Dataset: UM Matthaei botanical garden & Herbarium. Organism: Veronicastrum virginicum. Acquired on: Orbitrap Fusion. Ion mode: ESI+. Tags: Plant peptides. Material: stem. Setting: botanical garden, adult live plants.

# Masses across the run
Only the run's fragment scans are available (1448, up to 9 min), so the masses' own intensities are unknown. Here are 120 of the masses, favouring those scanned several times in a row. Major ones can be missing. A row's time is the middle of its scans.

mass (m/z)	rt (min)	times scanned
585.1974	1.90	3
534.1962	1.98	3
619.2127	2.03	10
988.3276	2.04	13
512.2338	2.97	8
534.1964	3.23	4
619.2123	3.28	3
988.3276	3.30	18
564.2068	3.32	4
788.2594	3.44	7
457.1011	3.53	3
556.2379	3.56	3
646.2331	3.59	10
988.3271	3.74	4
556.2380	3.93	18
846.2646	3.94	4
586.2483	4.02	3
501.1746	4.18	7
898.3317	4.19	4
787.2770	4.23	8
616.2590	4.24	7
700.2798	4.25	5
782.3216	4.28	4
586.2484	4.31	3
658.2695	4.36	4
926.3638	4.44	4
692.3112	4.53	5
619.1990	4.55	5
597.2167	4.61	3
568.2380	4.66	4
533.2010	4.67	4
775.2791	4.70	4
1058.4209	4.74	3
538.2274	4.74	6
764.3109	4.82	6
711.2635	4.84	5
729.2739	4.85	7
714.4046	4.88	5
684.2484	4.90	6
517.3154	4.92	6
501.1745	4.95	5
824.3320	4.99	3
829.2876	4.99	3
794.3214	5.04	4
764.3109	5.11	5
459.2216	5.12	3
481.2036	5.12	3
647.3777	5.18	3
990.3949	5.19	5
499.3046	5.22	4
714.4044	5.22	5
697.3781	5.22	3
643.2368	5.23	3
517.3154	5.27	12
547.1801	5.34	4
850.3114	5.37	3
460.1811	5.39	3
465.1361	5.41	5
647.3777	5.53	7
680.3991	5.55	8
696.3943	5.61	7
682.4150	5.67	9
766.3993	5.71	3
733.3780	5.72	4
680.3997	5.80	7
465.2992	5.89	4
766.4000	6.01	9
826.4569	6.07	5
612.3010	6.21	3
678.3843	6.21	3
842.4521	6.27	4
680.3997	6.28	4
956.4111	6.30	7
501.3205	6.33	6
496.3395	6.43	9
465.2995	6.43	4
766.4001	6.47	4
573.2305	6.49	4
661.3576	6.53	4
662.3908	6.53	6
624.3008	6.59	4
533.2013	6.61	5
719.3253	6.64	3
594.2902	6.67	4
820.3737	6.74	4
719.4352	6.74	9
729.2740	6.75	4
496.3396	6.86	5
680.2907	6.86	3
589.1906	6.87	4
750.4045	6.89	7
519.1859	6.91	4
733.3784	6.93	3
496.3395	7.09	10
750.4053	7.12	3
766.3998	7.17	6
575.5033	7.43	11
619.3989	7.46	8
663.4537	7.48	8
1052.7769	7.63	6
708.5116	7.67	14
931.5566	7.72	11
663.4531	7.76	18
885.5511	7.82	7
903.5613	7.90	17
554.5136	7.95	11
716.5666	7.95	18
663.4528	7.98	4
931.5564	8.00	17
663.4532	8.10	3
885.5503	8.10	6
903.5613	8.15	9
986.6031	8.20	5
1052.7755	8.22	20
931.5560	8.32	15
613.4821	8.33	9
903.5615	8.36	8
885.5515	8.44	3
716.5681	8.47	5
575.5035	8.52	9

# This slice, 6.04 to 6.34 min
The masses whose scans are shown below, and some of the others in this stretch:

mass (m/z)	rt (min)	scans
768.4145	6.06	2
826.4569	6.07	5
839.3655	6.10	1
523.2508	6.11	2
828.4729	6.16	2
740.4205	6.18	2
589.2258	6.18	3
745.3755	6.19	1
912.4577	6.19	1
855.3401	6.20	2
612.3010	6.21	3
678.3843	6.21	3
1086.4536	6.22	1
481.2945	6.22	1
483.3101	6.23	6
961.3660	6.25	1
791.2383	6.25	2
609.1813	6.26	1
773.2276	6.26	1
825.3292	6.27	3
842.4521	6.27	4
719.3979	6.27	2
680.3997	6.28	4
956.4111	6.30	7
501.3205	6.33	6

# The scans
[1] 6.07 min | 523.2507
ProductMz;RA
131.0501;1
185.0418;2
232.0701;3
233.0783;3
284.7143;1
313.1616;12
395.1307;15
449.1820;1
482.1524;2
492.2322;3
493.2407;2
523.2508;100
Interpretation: Neutral losses: CH2O to 493.2407. Ranked ion formulas (unconfirmed): C25H40NaO10+, score 0.27. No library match.

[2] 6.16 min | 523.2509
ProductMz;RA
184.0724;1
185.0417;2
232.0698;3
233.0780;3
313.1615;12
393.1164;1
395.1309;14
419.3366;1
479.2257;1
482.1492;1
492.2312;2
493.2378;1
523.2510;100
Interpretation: Ranked ion formulas (unconfirmed): C25H40NaO10+, score 0.44. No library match.

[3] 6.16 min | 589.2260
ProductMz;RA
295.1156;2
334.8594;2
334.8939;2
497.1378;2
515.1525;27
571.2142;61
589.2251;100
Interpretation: Tentative composition C28H38NaO12+. Estimated probability 0.61.
Peak formulas, by exact mass: 515.1525: C24H28NaO11+ (loss of C4H10O); 571.2142: C28H36NaO11+ (loss of H2O); 589.2251: C28H38NaO12+ (precursor)

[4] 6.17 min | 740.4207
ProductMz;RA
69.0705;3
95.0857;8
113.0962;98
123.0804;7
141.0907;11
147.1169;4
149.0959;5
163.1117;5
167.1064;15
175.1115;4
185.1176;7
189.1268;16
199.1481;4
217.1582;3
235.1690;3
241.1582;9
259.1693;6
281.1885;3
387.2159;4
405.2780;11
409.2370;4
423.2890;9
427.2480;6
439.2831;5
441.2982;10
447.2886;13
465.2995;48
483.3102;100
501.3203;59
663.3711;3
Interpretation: C38H62NO13+; most likely C38H58O13 as [M+NH4]+. No structure assigned. Estimated probability 0.98. Class: Steroids and steroid derivatives.
Structure candidates for C38H58O13 [M+NH4]+, most likely first: Arvenin II, CC(=O)OC(C)(C)CCC(=O)C(C)(O)C1C(O)CC2(C)C3CC=C4C(CC(OC5OC(CO)C(O)C(O)C5O)C(=O)C4(C)C)C3(C)C(=O)CC12C: 0.26; other: 0.74
Peak formulas, by exact mass: 95.0857: C7H11+; 113.0962: C7H13O+; 123.0804: C8H11O+; 141.0907: C8H13O2+; 147.1169: C11H15+; 149.0959: C10H13O+; 163.1117: C11H15O+; 167.1064: C10H15O2+; 175.1115: C12H15O+; 185.1176: C10H17O3+; 189.1268: C13H17O+; 241.1582: C17H21O+; 259.1693: C17H23O2+; 405.2780: C28H37O2+; 423.2890: C28H39O3+; 427.2480: C26H35O5+; 439.2831: C28H39O4+; 441.2982: C28H41O4+; 483.3102: C30H43O5+; 501.3203: C30H45O6+

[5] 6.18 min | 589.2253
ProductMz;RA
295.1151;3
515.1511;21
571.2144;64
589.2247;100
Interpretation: Tentative composition C28H38NaO12+. Estimated probability 0.61.
Peak formulas, by exact mass: 295.1151: C13H20NaO6+; 515.1511: C24H28NaO11+ (loss of C4H10O); 571.2144: C28H36NaO11+ (loss of H2O); 589.2247: C28H38NaO12+ (precursor)

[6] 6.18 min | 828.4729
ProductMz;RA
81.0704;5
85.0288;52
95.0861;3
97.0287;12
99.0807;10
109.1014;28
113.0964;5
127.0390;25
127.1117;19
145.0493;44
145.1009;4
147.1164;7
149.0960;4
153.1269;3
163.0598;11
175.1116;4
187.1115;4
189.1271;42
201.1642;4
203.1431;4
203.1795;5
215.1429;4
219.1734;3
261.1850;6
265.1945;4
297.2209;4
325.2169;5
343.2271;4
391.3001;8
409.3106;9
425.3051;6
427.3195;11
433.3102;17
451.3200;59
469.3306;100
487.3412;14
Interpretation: C42H70NO15+; most likely C42H66O15 as [M+NH4]+. No structure assigned. Estimated probability 0.96.
Peak formulas, by exact mass: 81.0704: C6H9+; 85.0288: C4H5O2+; 97.0287: C5H5O2+; 99.0807: C6H11O+; 109.1014: C8H13+; 113.0964: C7H13O+; 127.0390: C6H7O3+; 127.1117: C8H15O+; 145.0493: C6H9O4+; 147.1164: C11H15+; 149.0960: C10H13O+; 163.0598: C6H11O5+; 175.1116: C12H15O+; 189.1271: C13H17O+; 201.1642: C15H21+; 203.1795: C15H23+; 261.1850: C17H25O2+; 325.2169: C22H29O2+; 391.3001: C28H39O+; 409.3106: C28H41O2+; 425.3051: C28H41O3+; 427.3195: C28H43O3+; 433.3102: C30H41O2+; 451.3200: C30H43O3+; 469.3306: C30H45O4+; 487.3412: C30H47O5+

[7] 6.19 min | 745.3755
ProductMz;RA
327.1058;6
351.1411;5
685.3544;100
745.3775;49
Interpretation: Comes out with scan 4, and together they fit one molecule, C38H58O13, as [M+NH4]+ there and [M+Na]+ here. So this ion is probably C38H58NaO13+.
Structure candidates for C38H58O13 [M+Na]+, most likely first: Arvenin II, CC(=O)OC(C)(C)CCC(=O)C(C)(O)C1C(O)CC2(C)C3CC=C4C(CC(OC5OC(CO)C(O)C(O)C5O)C(=O)C4(C)C)C3(C)C(=O)CC12C: 0.46; other: 0.54
Peak formulas, by exact mass: 327.1058: C13H20NaO8+; 351.1411: C16H24NaO7+; 685.3544: C36H54NaO11+ (loss of C2H4O2); 745.3775: C38H58NaO13+ (precursor)

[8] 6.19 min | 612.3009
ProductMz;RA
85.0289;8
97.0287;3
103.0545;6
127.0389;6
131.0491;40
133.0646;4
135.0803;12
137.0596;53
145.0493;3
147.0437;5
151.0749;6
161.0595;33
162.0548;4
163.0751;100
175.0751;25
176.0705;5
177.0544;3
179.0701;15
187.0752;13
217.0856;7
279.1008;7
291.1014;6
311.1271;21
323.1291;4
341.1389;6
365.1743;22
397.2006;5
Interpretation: C30H46NO12+; most likely C30H42O12 as [M+NH4]+. No structure assigned. Estimated probability 0.96.
Peak formulas, by exact mass: 85.0289: C4H5O2+; 103.0545: C8H7+; 127.0389: C6H7O3+; 131.0491: C9H7O+; 135.0803: C9H11O+; 137.0596: C8H9O2+; 147.0437: C9H7O2+; 151.0749: C9H11O2+; 161.0595: C10H9O2+; 163.0751: C10H11O2+; 175.0751: C11H11O2+; 176.0705: C10H10NO2+; 179.0701: C10H11O3+; 187.0752: C12H11O2+; 217.0856: C13H13O3+; 279.1008: C18H15O3+; 291.1014: C19H15O3+; 311.1271: C19H19O4+

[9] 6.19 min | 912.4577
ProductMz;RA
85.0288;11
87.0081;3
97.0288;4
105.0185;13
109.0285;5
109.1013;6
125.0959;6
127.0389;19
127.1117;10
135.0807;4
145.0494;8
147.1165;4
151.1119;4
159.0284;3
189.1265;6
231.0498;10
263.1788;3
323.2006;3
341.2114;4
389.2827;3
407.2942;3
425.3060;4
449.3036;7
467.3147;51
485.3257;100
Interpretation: Tentative composition C45H70NO18+. Estimated probability 0.60.
Peak formulas, by exact mass: 85.0288: C4H5O2+; 97.0288: C5H5O2+; 105.0185: C3H5O4+; 109.0285: C6H5O2+; 109.1013: C8H13+; 125.0959: C8H13O+; 127.0389: C6H7O3+; 127.1117: C8H15O+; 145.0494: C6H9O4+; 231.0498: C9H11O7+; 449.3036: C30H41O3+; 467.3147: C30H43O4+; 485.3257: C30H45O5+

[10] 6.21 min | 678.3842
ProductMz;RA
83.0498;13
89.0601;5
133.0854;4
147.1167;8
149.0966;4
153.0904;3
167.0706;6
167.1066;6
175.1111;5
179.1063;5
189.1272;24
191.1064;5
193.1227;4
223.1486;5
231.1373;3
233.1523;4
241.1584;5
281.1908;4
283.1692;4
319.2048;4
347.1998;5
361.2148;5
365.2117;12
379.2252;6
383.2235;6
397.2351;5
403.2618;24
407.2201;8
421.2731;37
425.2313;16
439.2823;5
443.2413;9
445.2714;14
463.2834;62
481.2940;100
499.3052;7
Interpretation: C36H56NO11+; most likely C36H52O11 as [M+NH4]+. No structure assigned. Estimated probability 0.97.
Peak formulas, by exact mass: 83.0498: C5H7O+; 89.0601: C4H9O2+; 133.0854: C6H13O3+; 147.1167: C11H15+; 149.0966: C10H13O+; 167.0706: C9H11O3+; 167.1066: C10H15O2+; 175.1111: C12H15O+; 179.1063: C11H15O2+; 189.1272: C13H17O+; 191.1064: C12H15O2+; 193.1227: C12H17O2+; 223.1486: C17H19+; 241.1584: C17H21O+; 281.1908: C20H25O+; 347.1998: C24H27O2+; 361.2148: C25H29O2+; 365.2117: C24H29O3+; 379.2252: C25H31O3+; 383.2235: C24H31O4+; 421.2731: C28H37O3+; 425.2313: C26H33O5+; 443.2413: C26H35O6+; 481.2940: C30H41O5+; 499.3052: C30H43O6+

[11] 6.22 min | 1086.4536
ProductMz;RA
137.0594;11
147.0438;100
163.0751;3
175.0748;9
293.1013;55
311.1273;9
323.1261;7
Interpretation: Tentative composition C54H72NO22+. Another ion of the same compound would help confirm this. Estimated probability 0.76.
Peak formulas, by exact mass: 137.0594: C8H9O2+; 147.0438: C9H7O2+; 175.0748: C11H11O2+; 293.1013: C15H17O6+; 311.1273: C19H19O4+

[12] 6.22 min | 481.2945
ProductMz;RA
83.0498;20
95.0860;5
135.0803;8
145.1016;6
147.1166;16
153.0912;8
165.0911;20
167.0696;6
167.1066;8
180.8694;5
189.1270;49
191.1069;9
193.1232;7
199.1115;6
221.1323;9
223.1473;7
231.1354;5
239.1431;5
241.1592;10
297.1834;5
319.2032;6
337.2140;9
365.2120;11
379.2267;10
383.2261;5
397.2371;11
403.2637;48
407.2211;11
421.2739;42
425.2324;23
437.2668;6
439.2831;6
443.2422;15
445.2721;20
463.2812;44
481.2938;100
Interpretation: Tentative composition C30H41O5+. This scan alone may not settle the call. Estimated probability 0.89.
Peak formulas, by exact mass: 83.0498: C5H7O+; 95.0860: C7H11+; 135.0803: C9H11O+; 145.1016: C11H13+; 147.1166: C11H15+; 153.0912: C9H13O2+; 165.0911: C10H13O2+; 167.0696: C9H11O3+; 167.1066: C10H15O2+; 189.1270: C13H17O+; 191.1069: C12H15O2+; 193.1232: C12H17O2+; 199.1115: C14H15O+; 221.1323: C17H17+; 223.1473: C17H19+; 239.1431: C17H19O+; 241.1592: C17H21O+; 365.2120: C24H29O3+; 379.2267: C25H31O3+; 397.2371: C25H33O4+ (loss of C5H8O); 403.2637: C28H35O2+ (loss of C2H6O3); 407.2211: C26H31O4+ (loss of C4H10O); 421.2739: C28H37O3+ (loss of C2H4O2); 425.2324: C26H33O5+ (loss of C4H8); 437.2668: C28H37O4+ (loss of C2H4O); 439.2831: C28H39O4+ (loss of C2H2O); 445.2721: C30H37O3+ (loss of 2 H2O); 481.2938: C30H41O5+ (precursor)

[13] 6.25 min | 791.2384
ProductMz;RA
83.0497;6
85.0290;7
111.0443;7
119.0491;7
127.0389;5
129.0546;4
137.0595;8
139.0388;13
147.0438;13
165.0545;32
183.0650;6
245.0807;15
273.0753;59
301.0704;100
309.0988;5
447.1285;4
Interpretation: Small ions: 111.0443 C6H7O2+, 85.0290 C4H5O2+, 83.0497 C5H7O+. No formula scored well. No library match.

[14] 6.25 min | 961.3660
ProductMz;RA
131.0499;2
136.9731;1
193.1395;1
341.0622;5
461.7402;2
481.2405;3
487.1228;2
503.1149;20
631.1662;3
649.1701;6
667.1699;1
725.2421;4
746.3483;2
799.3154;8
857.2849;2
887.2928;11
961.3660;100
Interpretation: Tentative composition C54H57O16+. Another ion of the same compound would help confirm this. Estimated probability 0.69.
Peak formulas, by exact mass: 131.0499: C9H7O+; 487.1228: C24H23O11+; 503.1149: C31H19O7+; 631.1662: C30H31O15+; 649.1701: C37H29O11+; 667.1699: C33H31O15+; 857.2849: C49H45O14+; 887.2928: C50H47O15+ (loss of C4H10O); 961.3660: C54H57O16+ (precursor)

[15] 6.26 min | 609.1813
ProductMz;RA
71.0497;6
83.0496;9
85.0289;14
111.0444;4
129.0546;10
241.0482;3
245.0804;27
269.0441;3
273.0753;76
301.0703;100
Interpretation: Composition C28H33O15+; not identified further. Estimated probability 0.99.
Peak formulas, by exact mass: 71.0497: C4H7O+; 83.0496: C5H7O+; 85.0289: C4H5O2+; 129.0546: C6H9O3+; 245.0804: C14H13O4+; 273.0753: C15H13O5+; 301.0703: C16H13O6+

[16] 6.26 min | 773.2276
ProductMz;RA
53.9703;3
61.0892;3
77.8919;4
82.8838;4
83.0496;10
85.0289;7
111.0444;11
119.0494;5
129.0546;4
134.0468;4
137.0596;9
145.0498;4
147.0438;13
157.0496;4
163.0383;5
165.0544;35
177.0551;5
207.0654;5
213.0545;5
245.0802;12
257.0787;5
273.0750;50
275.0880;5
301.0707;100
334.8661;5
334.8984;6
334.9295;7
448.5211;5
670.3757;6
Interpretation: Small ions: 111.0444 C6H7O2+, 85.0289 C4H5O2+, 83.0496 C5H7O+. No formula scored well. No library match. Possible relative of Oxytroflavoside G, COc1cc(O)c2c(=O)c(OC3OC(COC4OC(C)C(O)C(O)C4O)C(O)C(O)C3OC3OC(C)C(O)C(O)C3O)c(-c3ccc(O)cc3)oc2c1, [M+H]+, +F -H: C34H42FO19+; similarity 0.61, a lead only.

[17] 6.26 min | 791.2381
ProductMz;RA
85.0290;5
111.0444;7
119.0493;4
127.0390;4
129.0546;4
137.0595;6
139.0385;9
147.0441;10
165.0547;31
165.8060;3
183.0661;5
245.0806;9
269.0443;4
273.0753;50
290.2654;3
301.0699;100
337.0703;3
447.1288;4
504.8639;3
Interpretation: Small ions: 111.0444 C6H7O2+, 85.0290 C4H5O2+. No formula scored well. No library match.

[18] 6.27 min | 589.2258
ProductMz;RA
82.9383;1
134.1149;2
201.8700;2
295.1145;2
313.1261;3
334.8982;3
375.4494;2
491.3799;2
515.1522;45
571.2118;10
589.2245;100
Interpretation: C28H38NaO12+; most likely C28H38O12 as [M+Na]+. No structure assigned. This scan alone may not settle the call. Estimated probability 0.90.
Peak formulas, by exact mass: 313.1261: C13H22NaO7+; 515.1522: C24H28NaO11+ (loss of C4H10O); 589.2245: C28H38NaO12+ (precursor)

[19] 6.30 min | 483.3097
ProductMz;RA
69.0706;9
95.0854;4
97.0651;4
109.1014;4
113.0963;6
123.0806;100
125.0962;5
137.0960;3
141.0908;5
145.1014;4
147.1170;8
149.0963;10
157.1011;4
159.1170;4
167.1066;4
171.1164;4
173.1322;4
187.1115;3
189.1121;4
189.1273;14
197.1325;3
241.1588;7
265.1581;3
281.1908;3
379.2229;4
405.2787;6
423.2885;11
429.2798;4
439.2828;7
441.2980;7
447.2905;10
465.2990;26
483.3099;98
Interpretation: Composition C30H43O5+; not identified further. Estimated probability 0.99.
Structure candidates, most likely first: Cucurbitacin R, CC(C)(O)CCC(=O)C(C)(O)C1C(O)CC2(C)C3CC=C4C(CC(O)C(=O)C4(C)C)C3(C)C(=O)CC12C as [M+H-2H2O]+: 0.26; CC(=CC1CC(C)(O)C2C(CC3(C)C4CC=C5C(CC(O)C(=O)C5(C)C)C4(C)C(=O)CC23C)O1)CO as [M+H-H2O]+: 0.03; other: 0.71
Peak formulas, by exact mass: 69.0706: C5H9+; 109.1014: C8H13+; 113.0963: C7H13O+; 123.0806: C8H11O+; 125.0962: C8H13O+; 141.0908: C8H13O2+; 147.1170: C11H15+; 149.0963: C10H13O+; 159.1170: C12H15+; 171.1164: C13H15+; 189.1273: C13H17O+; 241.1588: C17H21O+; 405.2787: C28H37O2+ (loss of C2H6O3); 423.2885: C28H39O3+ (loss of C2H4O2); 439.2828: C28H39O4+ (loss of C2H4O); 441.2980: C28H41O4+ (loss of C2H2O); 447.2905: C30H39O3+ (loss of 2 H2O); 465.2990: C30H41O4+ (loss of H2O); 483.3099: C30H43O5+ (precursor)

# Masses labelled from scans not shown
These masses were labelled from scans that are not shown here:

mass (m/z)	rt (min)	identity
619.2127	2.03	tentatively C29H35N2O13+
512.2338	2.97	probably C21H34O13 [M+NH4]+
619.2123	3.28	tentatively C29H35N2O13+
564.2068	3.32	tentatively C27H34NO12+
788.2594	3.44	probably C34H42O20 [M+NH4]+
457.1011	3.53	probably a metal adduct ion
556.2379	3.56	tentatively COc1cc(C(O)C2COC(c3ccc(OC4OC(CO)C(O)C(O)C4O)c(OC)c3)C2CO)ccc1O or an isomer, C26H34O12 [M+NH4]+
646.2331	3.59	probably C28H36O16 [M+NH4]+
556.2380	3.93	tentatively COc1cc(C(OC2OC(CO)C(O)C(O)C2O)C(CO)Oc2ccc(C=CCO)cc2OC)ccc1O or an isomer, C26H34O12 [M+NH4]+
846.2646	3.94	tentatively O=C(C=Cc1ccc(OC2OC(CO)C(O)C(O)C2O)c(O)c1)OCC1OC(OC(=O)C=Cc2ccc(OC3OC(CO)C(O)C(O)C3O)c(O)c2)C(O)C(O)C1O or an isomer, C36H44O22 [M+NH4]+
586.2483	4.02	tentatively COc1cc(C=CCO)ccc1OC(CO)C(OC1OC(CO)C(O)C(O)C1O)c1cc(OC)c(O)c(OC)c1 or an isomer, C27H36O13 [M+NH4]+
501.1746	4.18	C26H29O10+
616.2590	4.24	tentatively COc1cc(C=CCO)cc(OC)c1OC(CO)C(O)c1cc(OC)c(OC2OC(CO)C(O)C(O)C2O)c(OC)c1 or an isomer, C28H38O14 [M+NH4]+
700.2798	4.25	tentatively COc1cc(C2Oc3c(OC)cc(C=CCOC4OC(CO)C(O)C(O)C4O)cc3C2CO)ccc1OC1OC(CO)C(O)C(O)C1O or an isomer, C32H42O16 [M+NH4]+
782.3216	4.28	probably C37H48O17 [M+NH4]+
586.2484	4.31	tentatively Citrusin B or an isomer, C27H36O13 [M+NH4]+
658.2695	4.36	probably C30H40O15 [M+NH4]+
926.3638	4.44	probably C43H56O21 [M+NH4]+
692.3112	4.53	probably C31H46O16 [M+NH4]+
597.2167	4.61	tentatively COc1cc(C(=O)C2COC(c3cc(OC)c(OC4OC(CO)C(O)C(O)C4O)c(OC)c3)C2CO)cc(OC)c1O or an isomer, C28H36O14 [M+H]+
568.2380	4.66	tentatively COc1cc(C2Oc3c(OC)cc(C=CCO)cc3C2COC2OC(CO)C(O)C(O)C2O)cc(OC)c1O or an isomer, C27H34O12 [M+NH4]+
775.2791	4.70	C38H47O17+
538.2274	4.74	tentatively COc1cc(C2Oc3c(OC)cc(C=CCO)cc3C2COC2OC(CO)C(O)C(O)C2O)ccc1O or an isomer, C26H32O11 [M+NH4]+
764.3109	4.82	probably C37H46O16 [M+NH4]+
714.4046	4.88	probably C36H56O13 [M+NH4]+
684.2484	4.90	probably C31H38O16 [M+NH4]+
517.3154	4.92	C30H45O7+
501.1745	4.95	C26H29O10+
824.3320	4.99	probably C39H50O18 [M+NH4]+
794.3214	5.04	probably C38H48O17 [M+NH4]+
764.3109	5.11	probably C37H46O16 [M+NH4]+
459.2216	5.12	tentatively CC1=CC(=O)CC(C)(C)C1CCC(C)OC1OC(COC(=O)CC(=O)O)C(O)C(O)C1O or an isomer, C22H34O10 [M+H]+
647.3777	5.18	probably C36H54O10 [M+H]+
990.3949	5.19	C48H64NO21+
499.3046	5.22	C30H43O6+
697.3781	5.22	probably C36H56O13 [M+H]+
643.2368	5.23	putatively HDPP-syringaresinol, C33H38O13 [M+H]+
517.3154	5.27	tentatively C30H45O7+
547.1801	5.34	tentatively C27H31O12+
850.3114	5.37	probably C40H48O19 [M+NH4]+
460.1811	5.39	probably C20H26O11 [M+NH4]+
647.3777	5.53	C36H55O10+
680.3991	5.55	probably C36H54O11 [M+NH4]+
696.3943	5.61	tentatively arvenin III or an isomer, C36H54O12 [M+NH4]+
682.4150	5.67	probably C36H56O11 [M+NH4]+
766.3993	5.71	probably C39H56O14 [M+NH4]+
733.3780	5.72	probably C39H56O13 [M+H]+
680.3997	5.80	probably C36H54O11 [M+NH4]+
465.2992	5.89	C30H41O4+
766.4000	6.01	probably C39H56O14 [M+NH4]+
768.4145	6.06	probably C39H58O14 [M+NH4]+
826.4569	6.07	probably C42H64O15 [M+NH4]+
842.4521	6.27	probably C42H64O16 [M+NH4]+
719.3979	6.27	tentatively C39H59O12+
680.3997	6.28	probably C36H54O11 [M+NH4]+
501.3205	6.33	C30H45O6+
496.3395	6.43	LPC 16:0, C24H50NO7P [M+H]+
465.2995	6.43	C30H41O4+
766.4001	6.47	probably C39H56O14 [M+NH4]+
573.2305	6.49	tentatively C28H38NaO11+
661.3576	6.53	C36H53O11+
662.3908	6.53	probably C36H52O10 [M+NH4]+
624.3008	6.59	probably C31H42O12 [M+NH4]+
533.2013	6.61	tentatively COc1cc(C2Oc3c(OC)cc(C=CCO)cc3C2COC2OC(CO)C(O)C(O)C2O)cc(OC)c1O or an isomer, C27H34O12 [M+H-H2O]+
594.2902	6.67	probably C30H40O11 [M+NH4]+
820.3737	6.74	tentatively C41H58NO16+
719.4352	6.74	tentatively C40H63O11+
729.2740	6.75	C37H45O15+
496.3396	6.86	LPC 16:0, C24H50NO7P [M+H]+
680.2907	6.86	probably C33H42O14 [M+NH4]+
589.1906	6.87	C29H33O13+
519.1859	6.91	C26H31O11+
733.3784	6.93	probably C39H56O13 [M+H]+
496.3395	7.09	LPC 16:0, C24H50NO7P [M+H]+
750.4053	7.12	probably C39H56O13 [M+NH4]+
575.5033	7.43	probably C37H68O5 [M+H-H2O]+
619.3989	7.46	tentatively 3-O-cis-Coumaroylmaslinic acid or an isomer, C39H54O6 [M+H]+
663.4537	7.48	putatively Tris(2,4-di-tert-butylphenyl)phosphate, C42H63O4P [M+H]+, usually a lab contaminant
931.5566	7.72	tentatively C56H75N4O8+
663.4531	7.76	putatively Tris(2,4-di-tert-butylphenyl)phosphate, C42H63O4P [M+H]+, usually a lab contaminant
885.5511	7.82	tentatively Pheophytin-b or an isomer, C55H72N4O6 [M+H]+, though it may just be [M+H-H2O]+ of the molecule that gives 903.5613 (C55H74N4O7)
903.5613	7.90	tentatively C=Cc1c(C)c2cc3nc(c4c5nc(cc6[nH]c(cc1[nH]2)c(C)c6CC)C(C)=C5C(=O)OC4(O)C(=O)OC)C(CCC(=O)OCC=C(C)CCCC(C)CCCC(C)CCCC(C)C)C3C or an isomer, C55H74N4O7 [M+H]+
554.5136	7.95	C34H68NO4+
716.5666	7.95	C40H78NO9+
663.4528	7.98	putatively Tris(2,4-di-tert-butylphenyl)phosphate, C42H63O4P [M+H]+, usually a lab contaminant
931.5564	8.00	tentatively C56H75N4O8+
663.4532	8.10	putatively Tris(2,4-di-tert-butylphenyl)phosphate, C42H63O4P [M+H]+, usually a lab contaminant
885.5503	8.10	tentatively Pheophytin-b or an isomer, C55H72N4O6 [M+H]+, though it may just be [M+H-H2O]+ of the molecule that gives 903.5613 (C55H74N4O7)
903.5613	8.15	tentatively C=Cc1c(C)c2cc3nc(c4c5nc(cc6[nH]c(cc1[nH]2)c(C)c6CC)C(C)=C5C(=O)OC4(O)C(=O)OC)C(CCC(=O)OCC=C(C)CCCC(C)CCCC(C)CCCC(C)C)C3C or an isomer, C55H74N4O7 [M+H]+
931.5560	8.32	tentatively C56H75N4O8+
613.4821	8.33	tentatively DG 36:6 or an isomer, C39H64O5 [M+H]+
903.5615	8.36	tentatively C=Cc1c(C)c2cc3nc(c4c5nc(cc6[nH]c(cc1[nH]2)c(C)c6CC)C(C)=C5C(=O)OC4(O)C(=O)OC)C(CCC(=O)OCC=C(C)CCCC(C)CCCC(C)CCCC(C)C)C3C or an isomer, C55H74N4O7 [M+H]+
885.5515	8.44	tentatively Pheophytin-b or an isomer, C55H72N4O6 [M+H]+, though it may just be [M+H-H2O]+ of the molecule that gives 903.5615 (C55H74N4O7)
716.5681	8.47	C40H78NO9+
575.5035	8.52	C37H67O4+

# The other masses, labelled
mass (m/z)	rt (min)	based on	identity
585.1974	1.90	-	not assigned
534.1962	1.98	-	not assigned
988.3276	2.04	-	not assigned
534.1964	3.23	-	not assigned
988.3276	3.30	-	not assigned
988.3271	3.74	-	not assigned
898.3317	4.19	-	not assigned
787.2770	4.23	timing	probably [M+Na]+ of the molecule that gives 782.3216 (C37H48O17)
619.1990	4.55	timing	probably [M+Na]+ of the molecule that gives 597.2167 (C28H36O14)
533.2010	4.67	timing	probably [M+H-H2O]+ of the molecule that gives 568.2380 (C27H34O12)
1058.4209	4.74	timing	probably [2M+NH4]+ of the molecule that gives 538.2274 (C26H32O11)
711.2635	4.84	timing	probably [M+H-2H2O]+ of the molecule that gives 764.3109 (C37H46O16)
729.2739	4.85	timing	probably [M+H-H2O]+ of the molecule that gives 764.3109 (C37H46O16)
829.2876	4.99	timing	probably [M+Na]+ of the molecule that gives 824.3320 (C39H50O18)
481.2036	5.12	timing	probably [M+Na]+ of the molecule that gives 459.2216 (C22H34O10)
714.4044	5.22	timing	probably [M+NH4]+ of the molecule that gives 697.3781 (C36H56O13)
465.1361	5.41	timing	probably [M+Na]+ of the molecule that gives 460.1811 (C20H26O11)
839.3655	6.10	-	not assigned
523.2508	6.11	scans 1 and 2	not assigned
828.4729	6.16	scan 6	probably C42H66O15 [M+NH4]+
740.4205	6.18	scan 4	probably C38H58O13 [M+NH4]+
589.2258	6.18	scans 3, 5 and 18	probably C28H38O12 [M+Na]+
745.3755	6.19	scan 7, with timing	probably [M+Na]+ of the molecule that gives 740.4205 (C38H58O13)
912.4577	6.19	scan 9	tentatively C45H70NO18+
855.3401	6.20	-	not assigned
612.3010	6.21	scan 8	probably C30H42O12 [M+NH4]+
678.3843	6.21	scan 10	probably C36H52O11 [M+NH4]+
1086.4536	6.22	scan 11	tentatively C54H72NO22+
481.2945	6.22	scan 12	tentatively C30H41O5+
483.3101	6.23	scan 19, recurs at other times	C30H43O5+ (perhaps background, or a peak's tail)
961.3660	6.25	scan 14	tentatively C54H57O16+
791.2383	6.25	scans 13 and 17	not assigned
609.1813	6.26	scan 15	C28H33O15+
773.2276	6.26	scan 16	not assigned
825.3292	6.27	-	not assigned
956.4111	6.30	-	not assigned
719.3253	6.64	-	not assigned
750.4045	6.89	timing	probably [M+NH4]+ of the molecule that gives 733.3784 (C39H56O13)
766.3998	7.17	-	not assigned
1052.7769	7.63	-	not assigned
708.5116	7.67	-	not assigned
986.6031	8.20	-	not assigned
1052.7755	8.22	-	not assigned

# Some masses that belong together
- At 4.28 min, 2 masses probably come from one molecule, C37H48O17: 782.3216 [M+NH4]+ and 787.2770 [M+Na]+.
- At 4.61 min, 2 masses probably come from one molecule, tentatively COc1cc(C(=O)C2COC(c3cc(OC)c(OC4OC(CO)C(O)C(O)C4O)c(OC)c3)C2CO)cc(OC)c1O or an isomer (C28H36O14): 597.2167 [M+H]+ and 619.1990 [M+Na]+.
- At 4.66 min, 2 masses probably come from one molecule, tentatively COc1cc(C2Oc3c(OC)cc(C=CCO)cc3C2COC2OC(CO)C(O)C(O)C2O)cc(OC)c1O or an isomer (C27H34O12): 568.2380 [M+NH4]+ and 533.2010 [M+H-H2O]+.
- At 4.74 min, 2 masses probably come from one molecule, tentatively COc1cc(C2Oc3c(OC)cc(C=CCO)cc3C2COC2OC(CO)C(O)C(O)C2O)ccc1O or an isomer (C26H32O11): 538.2274 [M+NH4]+ and 1058.4209 [2M+NH4]+.
- At 4.82 min, 3 masses probably come from one molecule, C37H46O16: 764.3109 [M+NH4]+, 729.2739 [M+H-H2O]+ and 711.2635 [M+H-2H2O]+.
- At 4.99 min, 2 masses probably come from one molecule, C39H50O18: 824.3320 [M+NH4]+ and 829.2876 [M+Na]+.
- At 5.12 min, 2 masses probably come from one molecule, tentatively CC1=CC(=O)CC(C)(C)C1CCC(C)OC1OC(COC(=O)CC(=O)O)C(O)C(O)C1O or an isomer (C22H34O10): 459.2216 [M+H]+ and 481.2036 [M+Na]+.
- At 5.22 min, 2 masses probably come from one molecule, C36H56O13: 697.3781 [M+H]+ and 714.4044 [M+NH4]+.
- At 5.39 min, 2 masses probably come from one molecule, C20H26O11: 460.1811 [M+NH4]+ and 465.1361 [M+Na]+.
- At 6.18 min, 2 masses probably come from one molecule, C38H58O13: 740.4205 [M+NH4]+ and 745.3755 [M+Na]+.
- At 6.93 min, 2 masses probably come from one molecule, C39H56O13: 733.3784 [M+H]+ and 750.4045 [M+NH4]+.